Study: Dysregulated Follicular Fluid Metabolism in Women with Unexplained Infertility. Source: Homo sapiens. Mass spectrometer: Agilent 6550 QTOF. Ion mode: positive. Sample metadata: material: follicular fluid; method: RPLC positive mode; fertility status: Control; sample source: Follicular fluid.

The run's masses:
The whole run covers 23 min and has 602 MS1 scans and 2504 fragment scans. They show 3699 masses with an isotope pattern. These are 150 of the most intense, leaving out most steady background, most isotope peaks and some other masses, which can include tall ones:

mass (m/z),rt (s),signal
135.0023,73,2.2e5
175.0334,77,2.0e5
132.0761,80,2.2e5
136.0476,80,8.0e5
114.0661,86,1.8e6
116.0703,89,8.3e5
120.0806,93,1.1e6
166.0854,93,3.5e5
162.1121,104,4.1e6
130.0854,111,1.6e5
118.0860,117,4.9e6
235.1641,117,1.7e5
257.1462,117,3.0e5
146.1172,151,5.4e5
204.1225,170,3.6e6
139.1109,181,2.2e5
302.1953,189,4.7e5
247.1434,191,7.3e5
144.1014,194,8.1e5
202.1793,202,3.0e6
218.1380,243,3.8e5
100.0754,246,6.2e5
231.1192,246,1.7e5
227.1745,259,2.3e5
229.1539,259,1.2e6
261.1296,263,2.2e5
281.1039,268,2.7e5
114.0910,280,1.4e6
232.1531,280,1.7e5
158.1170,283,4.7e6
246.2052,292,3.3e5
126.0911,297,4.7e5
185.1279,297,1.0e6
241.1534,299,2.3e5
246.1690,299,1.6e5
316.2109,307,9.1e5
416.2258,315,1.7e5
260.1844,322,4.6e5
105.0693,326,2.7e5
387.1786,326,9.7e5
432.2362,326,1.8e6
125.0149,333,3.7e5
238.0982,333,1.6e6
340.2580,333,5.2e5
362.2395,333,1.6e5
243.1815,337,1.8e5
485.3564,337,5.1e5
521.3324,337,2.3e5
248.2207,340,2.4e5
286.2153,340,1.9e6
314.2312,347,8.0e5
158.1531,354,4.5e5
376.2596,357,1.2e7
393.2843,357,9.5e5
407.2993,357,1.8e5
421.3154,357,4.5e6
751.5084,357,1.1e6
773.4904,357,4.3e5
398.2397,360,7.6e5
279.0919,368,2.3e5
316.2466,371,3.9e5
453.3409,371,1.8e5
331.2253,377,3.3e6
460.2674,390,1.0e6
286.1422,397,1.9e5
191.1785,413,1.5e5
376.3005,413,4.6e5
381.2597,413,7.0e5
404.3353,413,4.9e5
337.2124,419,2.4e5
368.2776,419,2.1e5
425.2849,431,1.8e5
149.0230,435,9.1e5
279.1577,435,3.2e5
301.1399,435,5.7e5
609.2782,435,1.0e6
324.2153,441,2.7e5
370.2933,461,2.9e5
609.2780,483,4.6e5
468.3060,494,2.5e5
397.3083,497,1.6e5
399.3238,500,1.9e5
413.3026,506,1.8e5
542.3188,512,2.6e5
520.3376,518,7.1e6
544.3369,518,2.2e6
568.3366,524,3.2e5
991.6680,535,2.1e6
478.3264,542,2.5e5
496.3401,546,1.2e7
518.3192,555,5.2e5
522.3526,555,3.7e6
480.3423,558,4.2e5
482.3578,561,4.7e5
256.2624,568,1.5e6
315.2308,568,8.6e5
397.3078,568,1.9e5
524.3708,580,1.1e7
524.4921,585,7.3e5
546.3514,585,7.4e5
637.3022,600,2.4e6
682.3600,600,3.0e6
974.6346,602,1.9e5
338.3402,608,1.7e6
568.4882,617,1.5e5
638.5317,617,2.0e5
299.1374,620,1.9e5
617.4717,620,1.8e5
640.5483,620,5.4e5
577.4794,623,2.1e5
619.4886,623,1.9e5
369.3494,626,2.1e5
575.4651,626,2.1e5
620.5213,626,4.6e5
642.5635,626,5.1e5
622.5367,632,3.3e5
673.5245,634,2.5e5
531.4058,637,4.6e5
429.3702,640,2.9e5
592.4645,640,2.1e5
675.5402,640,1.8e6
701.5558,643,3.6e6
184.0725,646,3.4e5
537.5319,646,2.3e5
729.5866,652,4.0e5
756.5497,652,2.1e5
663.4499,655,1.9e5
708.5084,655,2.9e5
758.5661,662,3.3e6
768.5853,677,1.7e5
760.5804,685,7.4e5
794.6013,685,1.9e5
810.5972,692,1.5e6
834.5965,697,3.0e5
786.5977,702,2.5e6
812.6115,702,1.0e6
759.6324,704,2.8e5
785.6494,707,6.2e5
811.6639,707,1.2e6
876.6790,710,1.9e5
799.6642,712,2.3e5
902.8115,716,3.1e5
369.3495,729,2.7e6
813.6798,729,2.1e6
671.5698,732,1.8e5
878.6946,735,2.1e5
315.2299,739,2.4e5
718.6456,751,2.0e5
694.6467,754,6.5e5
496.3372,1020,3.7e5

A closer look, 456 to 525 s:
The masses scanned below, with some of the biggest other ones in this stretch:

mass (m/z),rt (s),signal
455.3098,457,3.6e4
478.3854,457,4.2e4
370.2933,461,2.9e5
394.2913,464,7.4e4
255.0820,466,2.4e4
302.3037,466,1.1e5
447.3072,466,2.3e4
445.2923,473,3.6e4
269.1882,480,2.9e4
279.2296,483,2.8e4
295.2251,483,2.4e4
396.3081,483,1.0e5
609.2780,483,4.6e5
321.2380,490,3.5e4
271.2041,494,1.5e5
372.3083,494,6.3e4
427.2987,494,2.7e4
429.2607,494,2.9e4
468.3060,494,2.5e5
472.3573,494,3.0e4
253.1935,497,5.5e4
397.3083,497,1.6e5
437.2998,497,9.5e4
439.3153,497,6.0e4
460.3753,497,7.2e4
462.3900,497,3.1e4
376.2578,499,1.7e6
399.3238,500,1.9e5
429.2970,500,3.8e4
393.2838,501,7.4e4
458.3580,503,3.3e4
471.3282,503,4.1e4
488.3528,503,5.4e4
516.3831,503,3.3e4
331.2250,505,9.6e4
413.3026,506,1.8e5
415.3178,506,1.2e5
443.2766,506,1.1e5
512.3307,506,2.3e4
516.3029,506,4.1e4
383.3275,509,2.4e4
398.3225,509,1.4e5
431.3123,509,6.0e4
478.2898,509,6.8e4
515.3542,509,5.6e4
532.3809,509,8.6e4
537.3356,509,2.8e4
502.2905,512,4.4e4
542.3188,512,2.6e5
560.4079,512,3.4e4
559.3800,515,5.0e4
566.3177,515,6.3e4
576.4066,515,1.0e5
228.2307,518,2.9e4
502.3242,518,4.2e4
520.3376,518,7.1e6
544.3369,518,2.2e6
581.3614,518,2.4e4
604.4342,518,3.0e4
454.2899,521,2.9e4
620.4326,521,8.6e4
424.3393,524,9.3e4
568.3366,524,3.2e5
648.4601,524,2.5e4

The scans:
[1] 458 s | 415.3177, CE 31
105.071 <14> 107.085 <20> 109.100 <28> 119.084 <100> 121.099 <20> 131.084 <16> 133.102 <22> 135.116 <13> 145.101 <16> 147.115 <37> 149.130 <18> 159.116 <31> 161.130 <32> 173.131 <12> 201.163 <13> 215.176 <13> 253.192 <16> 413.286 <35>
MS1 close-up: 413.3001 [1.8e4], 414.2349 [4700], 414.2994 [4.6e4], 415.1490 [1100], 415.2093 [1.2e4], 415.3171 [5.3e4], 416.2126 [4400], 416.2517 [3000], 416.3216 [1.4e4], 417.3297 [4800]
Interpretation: C27H43O3+; most likely C27H42O3 as [M+H]+. No structure assigned. Likely class: Steroids and steroid derivatives. This scan alone may not settle the call.
Peak formulas, by exact mass: m/z 201.163 C15H21+; m/z 173.131 C13H17+; m/z 159.116 C12H15+; m/z 147.115 C11H15+; m/z 135.116 C10H15+; m/z 131.084 C10H11+; m/z 119.084 C9H11+; m/z 109.100 C8H13+; m/z 107.085 C8H11+

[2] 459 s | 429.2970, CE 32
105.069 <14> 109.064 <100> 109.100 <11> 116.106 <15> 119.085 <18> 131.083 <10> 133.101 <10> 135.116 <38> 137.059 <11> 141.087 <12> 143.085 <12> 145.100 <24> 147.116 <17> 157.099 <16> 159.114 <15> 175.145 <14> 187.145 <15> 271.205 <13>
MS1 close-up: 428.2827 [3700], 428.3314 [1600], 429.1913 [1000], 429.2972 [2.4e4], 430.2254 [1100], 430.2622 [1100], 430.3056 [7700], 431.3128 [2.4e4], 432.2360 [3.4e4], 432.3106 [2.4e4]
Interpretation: Ion formula probably C27H41O4+.
Peak formulas, by exact mass: m/z 271.205 C19H27O+; m/z 157.099 C12H13+; m/z 147.116 C11H15+; m/z 145.100 C11H13+; m/z 143.085 C11H11+; m/z 137.059 C8H9O2+; m/z 135.116 C10H15+; m/z 133.101 C10H13+; m/z 119.085 C9H11+; m/z 109.100 C8H13+; m/z 109.064 C7H9O+; m/z 105.069 C8H9+

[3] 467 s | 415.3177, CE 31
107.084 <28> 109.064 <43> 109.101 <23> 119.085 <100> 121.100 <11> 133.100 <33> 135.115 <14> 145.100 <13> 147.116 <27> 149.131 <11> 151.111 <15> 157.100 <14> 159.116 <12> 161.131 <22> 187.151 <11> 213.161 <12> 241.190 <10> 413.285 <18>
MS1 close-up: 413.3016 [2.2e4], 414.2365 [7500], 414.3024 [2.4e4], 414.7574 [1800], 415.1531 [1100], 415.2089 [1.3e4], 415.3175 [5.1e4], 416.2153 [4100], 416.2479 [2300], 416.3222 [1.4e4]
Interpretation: C27H43O3+; most likely C27H42O3 as [M+H]+. No structure assigned. Likely class: Steroids and steroid derivatives.
Peak formulas, by exact mass: m/z 161.131 C12H17+; m/z 159.116 C12H15+; m/z 157.100 C12H13+; m/z 151.111 C10H15O+; m/z 149.131 C11H17+; m/z 147.116 C11H15+; m/z 145.100 C11H13+; m/z 135.115 C10H15+; m/z 133.100 C10H13+; m/z 121.100 C9H13+; m/z 119.085 C9H11+; m/z 109.101 C8H13+; m/z 109.064 C7H9O+; m/z 107.084 C8H11+

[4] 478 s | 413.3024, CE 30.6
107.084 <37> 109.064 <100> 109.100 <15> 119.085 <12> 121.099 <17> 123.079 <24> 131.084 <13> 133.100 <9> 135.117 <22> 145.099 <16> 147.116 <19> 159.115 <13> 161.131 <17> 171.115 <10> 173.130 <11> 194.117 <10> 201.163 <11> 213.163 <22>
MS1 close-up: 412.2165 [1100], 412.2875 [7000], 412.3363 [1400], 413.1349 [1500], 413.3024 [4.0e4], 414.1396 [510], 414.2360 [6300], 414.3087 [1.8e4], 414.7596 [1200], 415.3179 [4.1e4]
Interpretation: C27H41O3+; most likely C27H40O3 as [M+H]+. No structure assigned. Likely class: Steroids and steroid derivatives.
Peak formulas, by exact mass: m/z 213.163 C16H21+; m/z 201.163 C15H21+; m/z 161.131 C12H17+; m/z 159.115 C12H15+; m/z 147.116 C11H15+; m/z 145.099 C11H13+; m/z 135.117 C10H15+; m/z 133.100 C10H13+; m/z 131.084 C10H11+; m/z 119.085 C9H11+; m/z 109.100 C8H13+; m/z 109.064 C7H9O+; m/z 107.084 C8H11+

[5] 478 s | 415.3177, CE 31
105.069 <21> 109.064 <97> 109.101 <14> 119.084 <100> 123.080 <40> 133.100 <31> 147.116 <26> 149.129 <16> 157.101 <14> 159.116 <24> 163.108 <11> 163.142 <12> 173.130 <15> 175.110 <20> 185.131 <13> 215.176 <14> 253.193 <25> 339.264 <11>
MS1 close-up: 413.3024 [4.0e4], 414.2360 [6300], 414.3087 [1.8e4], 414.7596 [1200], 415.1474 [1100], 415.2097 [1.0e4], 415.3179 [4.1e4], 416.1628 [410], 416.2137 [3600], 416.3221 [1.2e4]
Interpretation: C27H43O3+; most likely C27H42O3 as [M+H]+. No structure assigned. Likely class: Steroids and steroid derivatives.
Peak formulas, by exact mass: m/z 253.193 C19H25+; m/z 185.131 C14H17+; m/z 175.110 C12H15O+; m/z 159.116 C12H15+; m/z 157.101 C12H13+; m/z 147.116 C11H15+; m/z 133.100 C10H13+; m/z 123.080 C8H11O+; m/z 119.084 C9H11+; m/z 109.101 C8H13+; m/z 109.064 C7H9O+; m/z 105.069 C8H9+

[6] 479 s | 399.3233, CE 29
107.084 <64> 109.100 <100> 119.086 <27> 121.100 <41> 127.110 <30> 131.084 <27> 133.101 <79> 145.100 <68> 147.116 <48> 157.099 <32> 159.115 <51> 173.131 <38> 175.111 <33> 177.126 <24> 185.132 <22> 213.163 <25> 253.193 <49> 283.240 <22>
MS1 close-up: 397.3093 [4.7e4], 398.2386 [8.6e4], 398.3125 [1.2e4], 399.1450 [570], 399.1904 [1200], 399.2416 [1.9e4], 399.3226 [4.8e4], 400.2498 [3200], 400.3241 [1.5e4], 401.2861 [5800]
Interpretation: Ion formula probably C27H43O2+.
Peak formulas, by exact mass: m/z 283.240 C21H31+; m/z 253.193 C19H25+; m/z 213.163 C16H21+; m/z 185.132 C14H17+; m/z 177.126 C12H17O+; m/z 175.111 C12H15O+; m/z 173.131 C13H17+; m/z 159.115 C12H15+; m/z 157.099 C12H13+; m/z 147.116 C11H15+; m/z 145.100 C11H13+; m/z 133.101 C10H13+; m/z 127.110 C8H15O+; m/z 121.100 C9H13+; m/z 109.100 C8H13+; m/z 107.084 C8H11+

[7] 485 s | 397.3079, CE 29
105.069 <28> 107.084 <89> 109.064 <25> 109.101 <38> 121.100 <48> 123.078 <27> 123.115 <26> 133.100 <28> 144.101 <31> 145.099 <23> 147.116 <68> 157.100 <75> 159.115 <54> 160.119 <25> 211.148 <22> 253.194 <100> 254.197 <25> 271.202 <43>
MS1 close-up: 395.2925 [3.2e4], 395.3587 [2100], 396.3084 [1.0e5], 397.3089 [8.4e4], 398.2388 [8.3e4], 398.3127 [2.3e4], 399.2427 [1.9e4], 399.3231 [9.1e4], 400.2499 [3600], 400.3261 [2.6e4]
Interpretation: C27H41O2+; most likely C27H40O2 as [M+H]+. No structure assigned.
Peak formulas, by exact mass: m/z 253.194 C19H25+; m/z 159.115 C12H15+; m/z 157.100 C12H13+; m/z 147.116 C11H15+; m/z 145.099 C11H13+; m/z 133.100 C10H13+; m/z 121.100 C9H13+; m/z 109.101 C8H13+; m/z 109.064 C7H9O+; m/z 107.084 C8H11+; m/z 105.069 C8H9+

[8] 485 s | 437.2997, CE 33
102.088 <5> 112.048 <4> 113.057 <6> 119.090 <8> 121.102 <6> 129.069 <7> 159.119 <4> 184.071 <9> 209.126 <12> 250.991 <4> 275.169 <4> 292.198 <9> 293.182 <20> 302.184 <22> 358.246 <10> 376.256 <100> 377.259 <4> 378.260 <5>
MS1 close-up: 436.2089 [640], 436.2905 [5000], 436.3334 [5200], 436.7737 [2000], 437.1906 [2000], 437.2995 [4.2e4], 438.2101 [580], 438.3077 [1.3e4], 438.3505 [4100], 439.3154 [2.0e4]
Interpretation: Ion formula probably C27H42NaO3+. This ion alone may not settle the call. Much of the strong signal is not assigned to this ion.

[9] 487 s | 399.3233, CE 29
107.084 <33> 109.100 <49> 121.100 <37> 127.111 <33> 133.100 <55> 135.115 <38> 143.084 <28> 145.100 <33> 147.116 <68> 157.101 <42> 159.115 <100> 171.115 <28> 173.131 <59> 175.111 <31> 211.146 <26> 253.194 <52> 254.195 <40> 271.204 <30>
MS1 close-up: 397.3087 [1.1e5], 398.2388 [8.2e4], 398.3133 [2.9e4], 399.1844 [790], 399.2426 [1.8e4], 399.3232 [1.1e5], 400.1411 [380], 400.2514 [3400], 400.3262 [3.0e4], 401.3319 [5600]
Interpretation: The ion is C27H43O2+.
Peak formulas, by exact mass: m/z 271.204 C19H27O+; m/z 253.194 C19H25+; m/z 211.146 C16H19+; m/z 175.111 C12H15O+; m/z 173.131 C13H17+; m/z 171.115 C13H15+; m/z 159.115 C12H15+; m/z 157.101 C12H13+; m/z 147.116 C11H15+; m/z 145.100 C11H13+; m/z 143.084 C11H11+; m/z 133.100 C10H13+; m/z 127.111 C8H15O+; m/z 121.100 C9H13+; m/z 109.100 C8H13+

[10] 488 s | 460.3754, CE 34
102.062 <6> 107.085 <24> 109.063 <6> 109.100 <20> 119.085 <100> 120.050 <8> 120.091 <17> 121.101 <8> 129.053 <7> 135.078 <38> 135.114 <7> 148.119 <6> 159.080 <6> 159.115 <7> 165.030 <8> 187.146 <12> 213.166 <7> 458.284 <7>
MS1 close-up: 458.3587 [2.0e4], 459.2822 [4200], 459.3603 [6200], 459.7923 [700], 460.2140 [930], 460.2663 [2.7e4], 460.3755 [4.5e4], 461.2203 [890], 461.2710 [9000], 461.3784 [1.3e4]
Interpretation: Ion formula probably C29H50NO3+. This ion alone may not settle the call.
Peak formulas, by exact mass: m/z 159.115 C12H15+; m/z 159.080 C11H11O+; m/z 129.053 C6H9O3+; m/z 121.101 C9H13+; m/z 119.085 C9H11+; m/z 109.100 C8H13+; m/z 109.063 C7H9O+; m/z 107.085 C8H11+

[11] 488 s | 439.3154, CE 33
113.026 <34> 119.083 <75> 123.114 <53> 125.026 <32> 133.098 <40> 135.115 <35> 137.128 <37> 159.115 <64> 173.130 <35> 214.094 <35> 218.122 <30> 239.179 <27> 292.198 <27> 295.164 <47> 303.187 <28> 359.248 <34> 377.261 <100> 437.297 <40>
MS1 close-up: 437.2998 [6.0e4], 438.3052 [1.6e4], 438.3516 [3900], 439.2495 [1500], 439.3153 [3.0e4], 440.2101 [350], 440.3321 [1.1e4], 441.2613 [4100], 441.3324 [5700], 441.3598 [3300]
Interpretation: Ion formula probably C27H44NaO3+. This scan alone may not settle the call.

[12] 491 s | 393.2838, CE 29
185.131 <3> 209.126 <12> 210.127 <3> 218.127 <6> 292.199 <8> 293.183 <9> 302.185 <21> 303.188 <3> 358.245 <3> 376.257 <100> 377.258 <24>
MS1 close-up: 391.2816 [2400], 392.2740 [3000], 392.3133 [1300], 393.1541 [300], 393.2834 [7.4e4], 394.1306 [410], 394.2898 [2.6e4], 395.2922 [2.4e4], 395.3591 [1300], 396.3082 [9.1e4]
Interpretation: C21H37N4O3+; most likely C21H33N3O3 as [M+NH4]+. No structure assigned. Likely class: Benzene and substituted derivatives.
Structure candidates for C21H33N3O3 [M+NH4]+, most likely first: CC(C)(C)C(=O)Nc1cc(NC(=O)C(C)(C)C)cc(NC(=O)C(C)(C)C)c1: 0.53; N-[3,5-bis(2-methylbutanoylamino)phenyl]-2-methylbutanamide, CCC(C)C(=O)Nc1cc(NC(=O)C(C)CC)cc(NC(=O)C(C)CC)c1: 0.05; something else: 0.42
Peak formulas, by exact mass: m/z 376.257 C21H34N3O3+; m/z 302.185 C19H26O3+•; m/z 293.183 C16H25N2O3+; m/z 292.199 C16H26N3O2+; m/z 218.127 C12H16N3O+; m/z 209.126 C11H17N2O2+

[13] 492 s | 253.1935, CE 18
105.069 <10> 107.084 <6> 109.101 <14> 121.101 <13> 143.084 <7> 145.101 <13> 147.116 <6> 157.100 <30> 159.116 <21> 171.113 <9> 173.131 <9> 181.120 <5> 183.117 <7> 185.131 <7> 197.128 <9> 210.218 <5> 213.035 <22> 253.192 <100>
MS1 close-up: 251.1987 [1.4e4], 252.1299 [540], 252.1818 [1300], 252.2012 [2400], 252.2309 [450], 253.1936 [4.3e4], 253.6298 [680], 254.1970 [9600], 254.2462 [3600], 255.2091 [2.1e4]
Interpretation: Comes out with scan 7, which has this ion among its fragments, so it may be a piece formed before the scan. From this scan alone: Ion formula probably C19H25+.
Peak formulas, by exact mass: m/z 253.192 precursor; m/z 185.131 C14H17+; m/z 173.131 C13H17+; m/z 159.116 C12H15+; m/z 157.100 C12H13+; m/z 147.116 C11H15+; m/z 145.101 C11H13+; m/z 143.084 C11H11+; m/z 121.101 C9H13+; m/z 109.101 C8H13+; m/z 107.084 C8H11+; m/z 105.069 C8H9+

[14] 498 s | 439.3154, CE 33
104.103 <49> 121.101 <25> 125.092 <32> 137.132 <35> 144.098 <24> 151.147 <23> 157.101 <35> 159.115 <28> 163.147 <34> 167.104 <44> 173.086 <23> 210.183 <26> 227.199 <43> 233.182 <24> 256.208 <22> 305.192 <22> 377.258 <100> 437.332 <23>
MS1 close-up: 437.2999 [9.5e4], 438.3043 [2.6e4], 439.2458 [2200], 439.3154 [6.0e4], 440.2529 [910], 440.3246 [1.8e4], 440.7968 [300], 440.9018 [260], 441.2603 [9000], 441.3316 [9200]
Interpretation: Small ions: 163.147 C12H19+, 157.101 C12H13+, 151.147 C11H19+, 137.132 C10H17+, 121.101 C9H13+.

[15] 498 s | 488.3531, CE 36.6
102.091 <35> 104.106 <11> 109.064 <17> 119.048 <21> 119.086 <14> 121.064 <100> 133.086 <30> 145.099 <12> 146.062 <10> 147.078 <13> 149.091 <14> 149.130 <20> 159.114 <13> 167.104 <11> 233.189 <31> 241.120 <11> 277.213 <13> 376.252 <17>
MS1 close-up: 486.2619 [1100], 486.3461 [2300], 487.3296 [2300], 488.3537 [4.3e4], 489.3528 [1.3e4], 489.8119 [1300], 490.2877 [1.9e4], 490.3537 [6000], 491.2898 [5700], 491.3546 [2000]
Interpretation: Small ions: 149.091 C5H13N2O3+, 133.086 C6H13O3+, 121.064 C8H9O+, 104.106 C5H14NO+, 102.091 C5H12NO+.

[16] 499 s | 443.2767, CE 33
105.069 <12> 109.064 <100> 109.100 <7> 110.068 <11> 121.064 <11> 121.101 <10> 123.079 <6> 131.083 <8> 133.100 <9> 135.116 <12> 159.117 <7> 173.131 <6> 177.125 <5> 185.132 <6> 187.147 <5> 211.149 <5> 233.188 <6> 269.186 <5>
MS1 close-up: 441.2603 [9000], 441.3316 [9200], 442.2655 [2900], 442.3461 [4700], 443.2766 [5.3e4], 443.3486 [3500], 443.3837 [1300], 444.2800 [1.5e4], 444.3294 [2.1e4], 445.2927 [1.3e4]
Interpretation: Ion formula probably C27H39O5+. Likely class: Steroids and steroid derivatives.
Peak formulas, by exact mass: m/z 233.188 C16H25O+; m/z 187.147 C14H19+; m/z 185.132 C14H17+; m/z 173.131 C13H17+; m/z 135.116 C10H15+; m/z 133.100 C10H13+; m/z 123.079 C8H11O+; m/z 121.101 C9H13+; m/z 121.064 C8H9O+; m/z 109.100 C8H13+; m/z 109.064 C7H9O+; m/z 105.069 C8H9+

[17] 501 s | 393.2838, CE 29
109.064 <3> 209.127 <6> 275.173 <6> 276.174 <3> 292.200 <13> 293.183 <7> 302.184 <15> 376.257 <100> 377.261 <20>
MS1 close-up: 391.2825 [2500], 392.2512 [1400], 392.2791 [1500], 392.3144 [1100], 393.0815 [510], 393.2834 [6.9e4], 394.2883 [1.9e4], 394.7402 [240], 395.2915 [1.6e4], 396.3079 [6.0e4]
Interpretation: C21H37N4O3+; most likely C21H33N3O3 as [M+NH4]+. No structure assigned. Likely class: Benzene and substituted derivatives.
Structure candidates for C21H33N3O3 [M+NH4]+, most likely first: CC(C)(C)C(=O)Nc1cc(NC(=O)C(C)(C)C)cc(NC(=O)C(C)(C)C)c1: 0.54; N-[3,5-bis(2-methylbutanoylamino)phenyl]-2-methylbutanamide, CCC(C)C(=O)Nc1cc(NC(=O)C(C)CC)cc(NC(=O)C(C)CC)c1: 0.05; something else: 0.41
Peak formulas, by exact mass: m/z 376.257 C21H34N3O3+; m/z 293.183 C16H25N2O3+; m/z 292.200 C16H26N3O2+; m/z 275.173 C16H23N2O2+; m/z 209.127 C11H17N2O2+

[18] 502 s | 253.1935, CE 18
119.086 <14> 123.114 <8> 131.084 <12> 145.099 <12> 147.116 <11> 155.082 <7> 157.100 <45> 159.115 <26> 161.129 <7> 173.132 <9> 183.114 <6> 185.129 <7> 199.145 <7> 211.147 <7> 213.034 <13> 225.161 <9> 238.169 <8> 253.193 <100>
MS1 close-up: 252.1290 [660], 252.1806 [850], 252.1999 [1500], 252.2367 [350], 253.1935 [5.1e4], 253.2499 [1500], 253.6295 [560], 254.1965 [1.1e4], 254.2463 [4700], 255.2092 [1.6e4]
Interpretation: This mass peaks at the same time as that of scan 7, whose fragments include this mass, so it may be a piece formed before the scan. Going by this scan only: The ion is C19H25+. This ion alone may not settle the call.
Peak formulas, by exact mass: m/z 253.193 precursor; m/z 211.147 C16H19+; m/z 173.132 C13H17+; m/z 159.115 C12H15+; m/z 157.100 C12H13+; m/z 147.116 C11H15+; m/z 145.099 C11H13+; m/z 131.084 C10H11+

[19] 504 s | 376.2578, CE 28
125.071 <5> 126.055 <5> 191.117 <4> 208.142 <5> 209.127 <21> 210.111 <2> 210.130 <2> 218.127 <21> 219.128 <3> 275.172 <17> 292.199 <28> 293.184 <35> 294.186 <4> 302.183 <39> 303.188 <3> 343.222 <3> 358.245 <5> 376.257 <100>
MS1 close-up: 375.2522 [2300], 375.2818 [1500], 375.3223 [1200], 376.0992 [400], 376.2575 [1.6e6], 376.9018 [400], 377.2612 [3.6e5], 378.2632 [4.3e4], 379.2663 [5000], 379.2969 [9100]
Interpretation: The ion is C21H34N3O3+. Likely class: Benzene and substituted derivatives.
Peak formulas, by exact mass: m/z 376.257 precursor; m/z 358.245 C21H32N3O2+; m/z 302.183 C17H24N3O2+; m/z 293.184 C16H25N2O3+; m/z 292.199 C16H26N3O2+; m/z 275.172 C16H23N2O2+; m/z 218.127 C12H16N3O+; m/z 210.111 C11H16NO3+; m/z 209.127 C11H17N2O2+; m/z 208.142 C11H18N3O+; m/z 191.117 C11H15N2O+; m/z 126.055 C6H8NO2+; m/z 125.071 C6H9N2O+

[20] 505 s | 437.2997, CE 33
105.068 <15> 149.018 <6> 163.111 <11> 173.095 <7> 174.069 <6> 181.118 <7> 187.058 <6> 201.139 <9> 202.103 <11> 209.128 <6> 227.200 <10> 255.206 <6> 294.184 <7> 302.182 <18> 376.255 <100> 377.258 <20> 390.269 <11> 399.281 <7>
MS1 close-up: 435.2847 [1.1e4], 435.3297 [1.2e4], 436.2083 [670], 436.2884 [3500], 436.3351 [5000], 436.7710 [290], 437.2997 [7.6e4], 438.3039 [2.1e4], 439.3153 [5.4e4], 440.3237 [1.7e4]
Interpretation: The ion is C27H42NaO3+. This ion alone may not settle the call. Much of the strong signal is not assigned to this ion.

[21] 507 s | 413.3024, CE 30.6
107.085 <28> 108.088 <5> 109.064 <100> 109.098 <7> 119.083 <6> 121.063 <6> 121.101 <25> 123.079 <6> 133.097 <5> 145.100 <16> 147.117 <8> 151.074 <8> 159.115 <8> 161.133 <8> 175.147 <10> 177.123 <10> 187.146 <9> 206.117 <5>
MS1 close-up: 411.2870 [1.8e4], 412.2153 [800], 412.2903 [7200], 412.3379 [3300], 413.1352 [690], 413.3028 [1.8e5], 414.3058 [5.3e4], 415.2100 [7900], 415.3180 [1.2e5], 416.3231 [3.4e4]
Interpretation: C27H41O3+; most likely C27H40O3 as [M+H]+. No structure assigned. Likely class: Steroids and steroid derivatives.
Structure candidates for C27H40O3 [M+H]+, most likely first: Testosterone cypionate, CC12CCC(=O)C=C1CCC1C2CCC2(C)C(OC(=O)CCC3CCCC3)CCC12: 0.27; spirost-4-en-3-one, CC1CCC2(OC1)OC1CC3C4CCC5=CC(=O)CCC5(C)C4CCC3(C)C1C2C: 0.14; CC(CCCC(C)C1CCC2C3=CCC4=CC(=O)CCC4(C)C3CCC21C)C(=O)O: 0.10; CC1CCC(C(C)C2CCC3C4CCC5=CC(=O)CCC5(C)C4CCC23C)OC1=O: 0.07; something else: 0.42
Peak formulas, by exact mass: m/z 187.146 C14H19+; m/z 175.147 C13H19+; m/z 159.115 C12H15+; m/z 151.074 C9H11O2+; m/z 147.117 C11H15+; m/z 145.100 C11H13+; m/z 123.079 C8H11O+; m/z 121.101 C9H13+; m/z 121.063 C8H9O+; m/z 109.064 C7H9O+; m/z 107.085 C8H11+

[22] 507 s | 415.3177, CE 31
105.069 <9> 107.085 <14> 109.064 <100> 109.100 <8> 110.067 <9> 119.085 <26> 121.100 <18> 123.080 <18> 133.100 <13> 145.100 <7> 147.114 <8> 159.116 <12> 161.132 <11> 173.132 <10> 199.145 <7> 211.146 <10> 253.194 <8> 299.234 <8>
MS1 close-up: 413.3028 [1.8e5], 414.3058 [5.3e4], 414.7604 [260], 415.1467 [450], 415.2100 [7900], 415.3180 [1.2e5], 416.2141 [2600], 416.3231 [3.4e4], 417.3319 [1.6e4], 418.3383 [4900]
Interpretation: C27H43O3+; most likely C27H42O3 as [M+H]+. No structure assigned. Likely class: Steroids and steroid derivatives.
Peak formulas, by exact mass: m/z 299.234 C21H31O+; m/z 253.194 C19H25+; m/z 211.146 C16H19+; m/z 173.132 C13H17+; m/z 161.132 C12H17+; m/z 159.116 C12H15+; m/z 145.100 C11H13+; m/z 133.100 C10H13+; m/z 123.080 C8H11O+; m/z 121.100 C9H13+; m/z 119.085 C9H11+; m/z 109.100 C8H13+; m/z 109.064 C7H9O+; m/z 107.085 C8H11+; m/z 105.069 C8H9+

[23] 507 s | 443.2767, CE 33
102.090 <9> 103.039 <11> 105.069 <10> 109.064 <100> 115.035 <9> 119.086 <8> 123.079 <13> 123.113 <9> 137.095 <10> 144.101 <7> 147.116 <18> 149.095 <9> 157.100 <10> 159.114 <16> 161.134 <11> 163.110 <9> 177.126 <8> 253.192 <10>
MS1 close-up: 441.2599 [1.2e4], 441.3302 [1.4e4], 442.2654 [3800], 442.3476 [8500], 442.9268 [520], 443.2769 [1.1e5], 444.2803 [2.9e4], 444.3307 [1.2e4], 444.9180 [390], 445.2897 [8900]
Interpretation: Ion formula probably C27H39O5+.
Peak formulas, by exact mass: m/z 177.126 C12H17O+; m/z 163.110 C11H15O+; m/z 157.100 C12H13+; m/z 149.095 C10H13O+; m/z 147.116 C11H15+; m/z 137.095 C9H13O+; m/z 123.079 C8H11O+; m/z 119.086 C9H11+; m/z 109.064 C7H9O+; m/z 105.069 C8H9+

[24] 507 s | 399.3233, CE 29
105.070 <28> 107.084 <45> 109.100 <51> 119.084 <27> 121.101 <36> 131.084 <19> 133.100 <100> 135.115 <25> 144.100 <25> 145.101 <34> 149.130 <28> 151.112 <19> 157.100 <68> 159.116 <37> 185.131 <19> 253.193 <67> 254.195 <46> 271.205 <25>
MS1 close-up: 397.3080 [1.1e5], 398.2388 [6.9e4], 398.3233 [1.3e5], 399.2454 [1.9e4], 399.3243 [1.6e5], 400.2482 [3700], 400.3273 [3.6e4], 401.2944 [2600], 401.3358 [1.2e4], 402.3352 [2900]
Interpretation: The ion is C27H43O2+.
Peak formulas, by exact mass: m/z 271.205 C19H27O+; m/z 253.193 C19H25+; m/z 185.131 C14H17+; m/z 159.116 C12H15+; m/z 157.100 C12H13+; m/z 135.115 C10H15+; m/z 133.100 C10H13+; m/z 131.084 C10H11+; m/z 121.101 C9H13+; m/z 119.084 C9H11+; m/z 109.100 C8H13+; m/z 107.084 C8H11+; m/z 105.070 C8H9+

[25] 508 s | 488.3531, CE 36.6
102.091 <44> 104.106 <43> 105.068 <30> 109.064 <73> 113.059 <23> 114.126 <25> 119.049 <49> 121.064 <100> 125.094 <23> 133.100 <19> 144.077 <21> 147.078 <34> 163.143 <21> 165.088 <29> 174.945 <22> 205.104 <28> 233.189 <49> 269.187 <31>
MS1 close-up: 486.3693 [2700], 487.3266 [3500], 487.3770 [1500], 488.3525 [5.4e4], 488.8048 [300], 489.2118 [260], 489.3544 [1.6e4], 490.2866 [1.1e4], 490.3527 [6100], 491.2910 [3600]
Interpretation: Small ions: 163.143 C7H19N2O2+, 133.100 C10H13+, 113.059 C6H9O2+, 104.106 C5H14NO+, 102.091 C5H12NO+.

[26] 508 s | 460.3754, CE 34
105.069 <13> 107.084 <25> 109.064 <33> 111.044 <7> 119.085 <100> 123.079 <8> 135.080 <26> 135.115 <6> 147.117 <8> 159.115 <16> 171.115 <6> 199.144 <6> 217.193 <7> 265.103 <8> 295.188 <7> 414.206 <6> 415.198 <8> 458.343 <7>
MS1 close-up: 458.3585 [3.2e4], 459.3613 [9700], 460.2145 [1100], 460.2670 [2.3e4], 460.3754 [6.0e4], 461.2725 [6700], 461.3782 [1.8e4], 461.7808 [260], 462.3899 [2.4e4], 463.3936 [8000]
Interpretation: Ion formula probably C29H50NO3+.
Peak formulas, by exact mass: m/z 217.193 C16H25+; m/z 171.115 C13H15+; m/z 159.115 C12H15+; m/z 135.115 C10H15+; m/z 135.080 C9H11O+; m/z 123.079 C8H11O+; m/z 119.085 C9H11+; m/z 111.044 C6H7O2+; m/z 109.064 C7H9O+; m/z 107.084 C8H11+; m/z 105.069 C8H9+

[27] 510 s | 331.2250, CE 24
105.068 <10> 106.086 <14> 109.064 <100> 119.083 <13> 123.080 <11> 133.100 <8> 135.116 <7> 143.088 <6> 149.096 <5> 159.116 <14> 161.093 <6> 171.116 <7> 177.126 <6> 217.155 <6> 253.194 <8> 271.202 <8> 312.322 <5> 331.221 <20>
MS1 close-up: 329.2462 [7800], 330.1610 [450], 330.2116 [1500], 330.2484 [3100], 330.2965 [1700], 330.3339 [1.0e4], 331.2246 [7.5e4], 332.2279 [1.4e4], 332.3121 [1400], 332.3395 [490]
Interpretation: Likely hydroxyprogesterone, CC(=O)C1(O)CCC2C3CCC4=CC(=O)CCC4(C)C3CCC21C or a close isomer (C21H30O3, [M+H]+). Likely class: Steroids and steroid derivatives.
Structure candidates for C21H30O3 [M+H]+, most likely first: hydroxyprogesterone, CC(=O)C1(O)CCC2C3CCC4=CC(=O)CCC4(C)C3CCC21C: 0.44; 16alpha-hydroxyprogesterone, CC(=O)C1C(O)CC2C3CCC4=CC(=O)CCC4(C)C3CCC21C: 0.15; 21-hydroxyprogesterone64-85-7, CC12CCC(=O)C=C1CCC1C2CCC2(C)C(C(=O)CO)CCC12: 0.08; CC(=O)C1(O)CC(C)C2C3CCC4=CC(=O)CCC4C3CCC21C: 0.07; CC(=O)C1CCC2(O)C3CCC4=CC(=O)CCC4(C)C3CCC12C: 0.05; something else: 0.21
Peak formulas, by exact mass: m/z 331.221 precursor; m/z 253.194 C19H25+; m/z 177.126 C12H17O+; m/z 171.116 C13H15+; m/z 159.116 C12H15+; m/z 149.096 C10H13O+; m/z 135.116 C10H15+; m/z 133.100 C10H13+; m/z 123.080 C8H11O+; m/z 109.064 C7H9O+

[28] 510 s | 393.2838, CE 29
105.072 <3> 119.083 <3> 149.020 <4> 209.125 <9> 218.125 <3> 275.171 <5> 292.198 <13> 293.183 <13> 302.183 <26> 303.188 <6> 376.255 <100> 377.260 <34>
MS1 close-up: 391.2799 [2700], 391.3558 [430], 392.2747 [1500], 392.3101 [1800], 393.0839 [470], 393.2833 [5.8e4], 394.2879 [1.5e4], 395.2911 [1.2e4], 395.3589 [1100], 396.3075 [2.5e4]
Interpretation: Ion formula probably C21H37N4O3+. This ion alone may not settle the call.

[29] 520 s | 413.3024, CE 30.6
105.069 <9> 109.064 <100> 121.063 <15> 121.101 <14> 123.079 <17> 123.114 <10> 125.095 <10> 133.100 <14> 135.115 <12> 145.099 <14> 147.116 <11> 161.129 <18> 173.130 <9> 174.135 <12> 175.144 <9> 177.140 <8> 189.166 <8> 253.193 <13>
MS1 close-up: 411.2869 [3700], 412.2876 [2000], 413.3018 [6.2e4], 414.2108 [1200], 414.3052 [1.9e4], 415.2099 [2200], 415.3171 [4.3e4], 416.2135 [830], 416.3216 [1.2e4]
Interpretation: The ion is C27H41O3+. Likely class: Steroids and steroid derivatives.
Structure candidates for C27H40O3 [M+H]+, most likely first: Testosterone cypionate, CC12CCC(=O)C=C1CCC1C2CCC2(C)C(OC(=O)CCC3CCCC3)CCC12: 0.10; CC(C(=O)OC1CCC2C3CCC4=CC(=O)CCC4(C)C3CCC12C)C1CCCC1: 0.04; something else: 0.86
Peak formulas, by exact mass: m/z 253.193 C19H25+; m/z 147.116 C11H15+; m/z 145.099 C11H13+; m/z 135.115 C10H15+; m/z 133.100 C10H13+; m/z 125.095 C8H13O+; m/z 121.101 C9H13+; m/z 109.064 C7H9O+; m/z 105.069 C8H9+

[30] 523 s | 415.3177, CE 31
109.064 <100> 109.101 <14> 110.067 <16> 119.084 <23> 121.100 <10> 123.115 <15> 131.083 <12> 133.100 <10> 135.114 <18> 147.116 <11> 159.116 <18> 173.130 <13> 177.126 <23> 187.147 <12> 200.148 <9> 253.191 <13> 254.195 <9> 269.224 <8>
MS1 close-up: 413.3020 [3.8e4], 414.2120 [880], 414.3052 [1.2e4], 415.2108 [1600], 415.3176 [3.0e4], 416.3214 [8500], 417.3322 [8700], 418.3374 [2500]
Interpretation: C27H43O3+; most likely C27H42O3 as [M+H]+. No structure assigned. This scan alone may not settle the call.
Structure candidates for C27H42O3 [M+H]+, most likely first: Smilagenone, CC1CCC2(OC1)OC1CC3C4CCC5CC(=O)CCC5(C)C4CCC3(C)C1C2C: 0.13; CC1CCC2(OC1)OC1CC3C4CCC5CCCCC5(C)C4C(=O)CC3(C)C1C2C: 0.03; something else: 0.84
Peak formulas, by exact mass: m/z 269.224 C20H29+; m/z 187.147 C14H19+; m/z 177.126 C12H17O+; m/z 159.116 C12H15+; m/z 147.116 C11H15+; m/z 133.100 C10H13+; m/z 123.115 C9H15+; m/z 121.100 C9H13+; m/z 109.101 C8H13+; m/z 109.064 C7H9O+

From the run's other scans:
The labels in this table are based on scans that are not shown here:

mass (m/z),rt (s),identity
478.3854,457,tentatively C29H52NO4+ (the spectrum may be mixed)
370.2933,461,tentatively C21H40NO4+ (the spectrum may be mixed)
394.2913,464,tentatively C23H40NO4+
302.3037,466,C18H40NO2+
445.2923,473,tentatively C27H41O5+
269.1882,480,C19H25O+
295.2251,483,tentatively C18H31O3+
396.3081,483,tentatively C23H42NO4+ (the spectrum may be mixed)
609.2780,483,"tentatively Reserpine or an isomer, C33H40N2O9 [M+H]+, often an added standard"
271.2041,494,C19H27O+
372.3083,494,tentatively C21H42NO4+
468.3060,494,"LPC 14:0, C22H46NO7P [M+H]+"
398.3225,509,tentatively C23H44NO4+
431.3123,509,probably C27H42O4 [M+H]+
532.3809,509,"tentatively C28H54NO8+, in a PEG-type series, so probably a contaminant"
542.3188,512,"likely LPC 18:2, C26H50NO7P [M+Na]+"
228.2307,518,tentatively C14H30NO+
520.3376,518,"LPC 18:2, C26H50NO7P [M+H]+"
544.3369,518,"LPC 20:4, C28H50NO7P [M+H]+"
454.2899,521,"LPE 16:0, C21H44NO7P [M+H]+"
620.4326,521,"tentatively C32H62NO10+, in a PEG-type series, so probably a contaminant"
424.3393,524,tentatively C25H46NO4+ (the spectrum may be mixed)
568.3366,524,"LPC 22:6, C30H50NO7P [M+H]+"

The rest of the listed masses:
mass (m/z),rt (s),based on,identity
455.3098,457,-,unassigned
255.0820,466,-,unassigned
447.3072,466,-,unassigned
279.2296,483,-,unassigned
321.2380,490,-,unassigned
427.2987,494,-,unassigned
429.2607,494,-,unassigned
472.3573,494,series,"likely a PEG-type polymer or detergent, in a series with steps of C2H4O"
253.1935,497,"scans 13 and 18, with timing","C19H25+, probably an in-source fragment of the molecule that gives 397.3083 (C27H40O2)"
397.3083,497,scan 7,probably C27H40O2 [M+H]+
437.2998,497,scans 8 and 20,tentatively C27H42NaO3+ (the spectrum may be mixed)
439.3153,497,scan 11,tentatively C27H44NaO3+
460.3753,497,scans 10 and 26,tentatively C29H50NO3+
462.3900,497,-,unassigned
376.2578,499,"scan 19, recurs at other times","C21H34N3O3+ (perhaps background, or a peak's tail)"
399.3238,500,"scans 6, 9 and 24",tentatively C27H43O2+
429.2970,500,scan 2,tentatively C27H41O4+
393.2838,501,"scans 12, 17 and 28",probably C21H33N3O3 [M+NH4]+
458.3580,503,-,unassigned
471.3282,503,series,"likely a PEG-type polymer or detergent, in a series with steps of C2H4O"
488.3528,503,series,"likely a PEG-type polymer or detergent, in a series with steps of C2H4O"
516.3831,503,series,"likely a PEG-type polymer or detergent, in a series with steps of C2H4O"
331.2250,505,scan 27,"likely hydroxyprogesterone or an isomer, C21H30O3 [M+H]+"
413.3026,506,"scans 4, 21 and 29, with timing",probably [M+H-H2O]+ of the molecule that gives 431.3123 (C27H42O4)
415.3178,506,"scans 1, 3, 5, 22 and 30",probably C27H42O3 [M+H]+
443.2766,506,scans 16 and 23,tentatively C27H39O5+
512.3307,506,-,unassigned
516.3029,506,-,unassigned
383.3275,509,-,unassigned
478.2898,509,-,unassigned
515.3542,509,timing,"probably [M+H]+ of the molecule that gives 532.3809 (tentatively C28H50O8), in a PEG-type series, so probably a contaminant"
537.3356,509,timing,"probably [M+Na]+ of the molecule that gives 532.3809 (tentatively C28H50O8), in a PEG-type series, so probably a contaminant"
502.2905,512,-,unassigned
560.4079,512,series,"likely a PEG-type polymer or detergent, in a series with steps of C2H4O"
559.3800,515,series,"likely a PEG-type polymer or detergent, in a series with steps of C2H4O"
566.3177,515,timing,probably [M+Na]+ of the molecule that gives 544.3369 (LPC 20:4)
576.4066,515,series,"likely a PEG-type polymer or detergent, in a series with steps of C2H4O"
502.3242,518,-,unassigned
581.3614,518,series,"likely a PEG-type polymer or detergent, in a series with steps of C2H4O"
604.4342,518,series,"likely a PEG-type polymer or detergent, in a series with steps of C2H4O"
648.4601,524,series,"likely a PEG-type polymer or detergent, in a series with steps of C2H4O"

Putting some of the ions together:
- At 497 s, 2 masses probably come from one molecule, C27H40O2: 397.3083 [M+H]+ and 253.1935 fragment.
- At 509 s, 2 masses probably come from one molecule, C27H42O4: 431.3123 [M+H]+ and 413.3026 [M+H-H2O]+.
- At 509 s, 3 masses probably come from one molecule, C28H50O8, in a PEG-type series, so probably a contaminant: 532.3809 [M+NH4]+, 515.3542 [M+H]+ and 537.3356 [M+Na]+.
- At 518 s, 2 masses probably come from one molecule, LPC 20:4 (C28H50NO7P): 544.3369 [M+H]+ and 566.3177 [M+Na]+.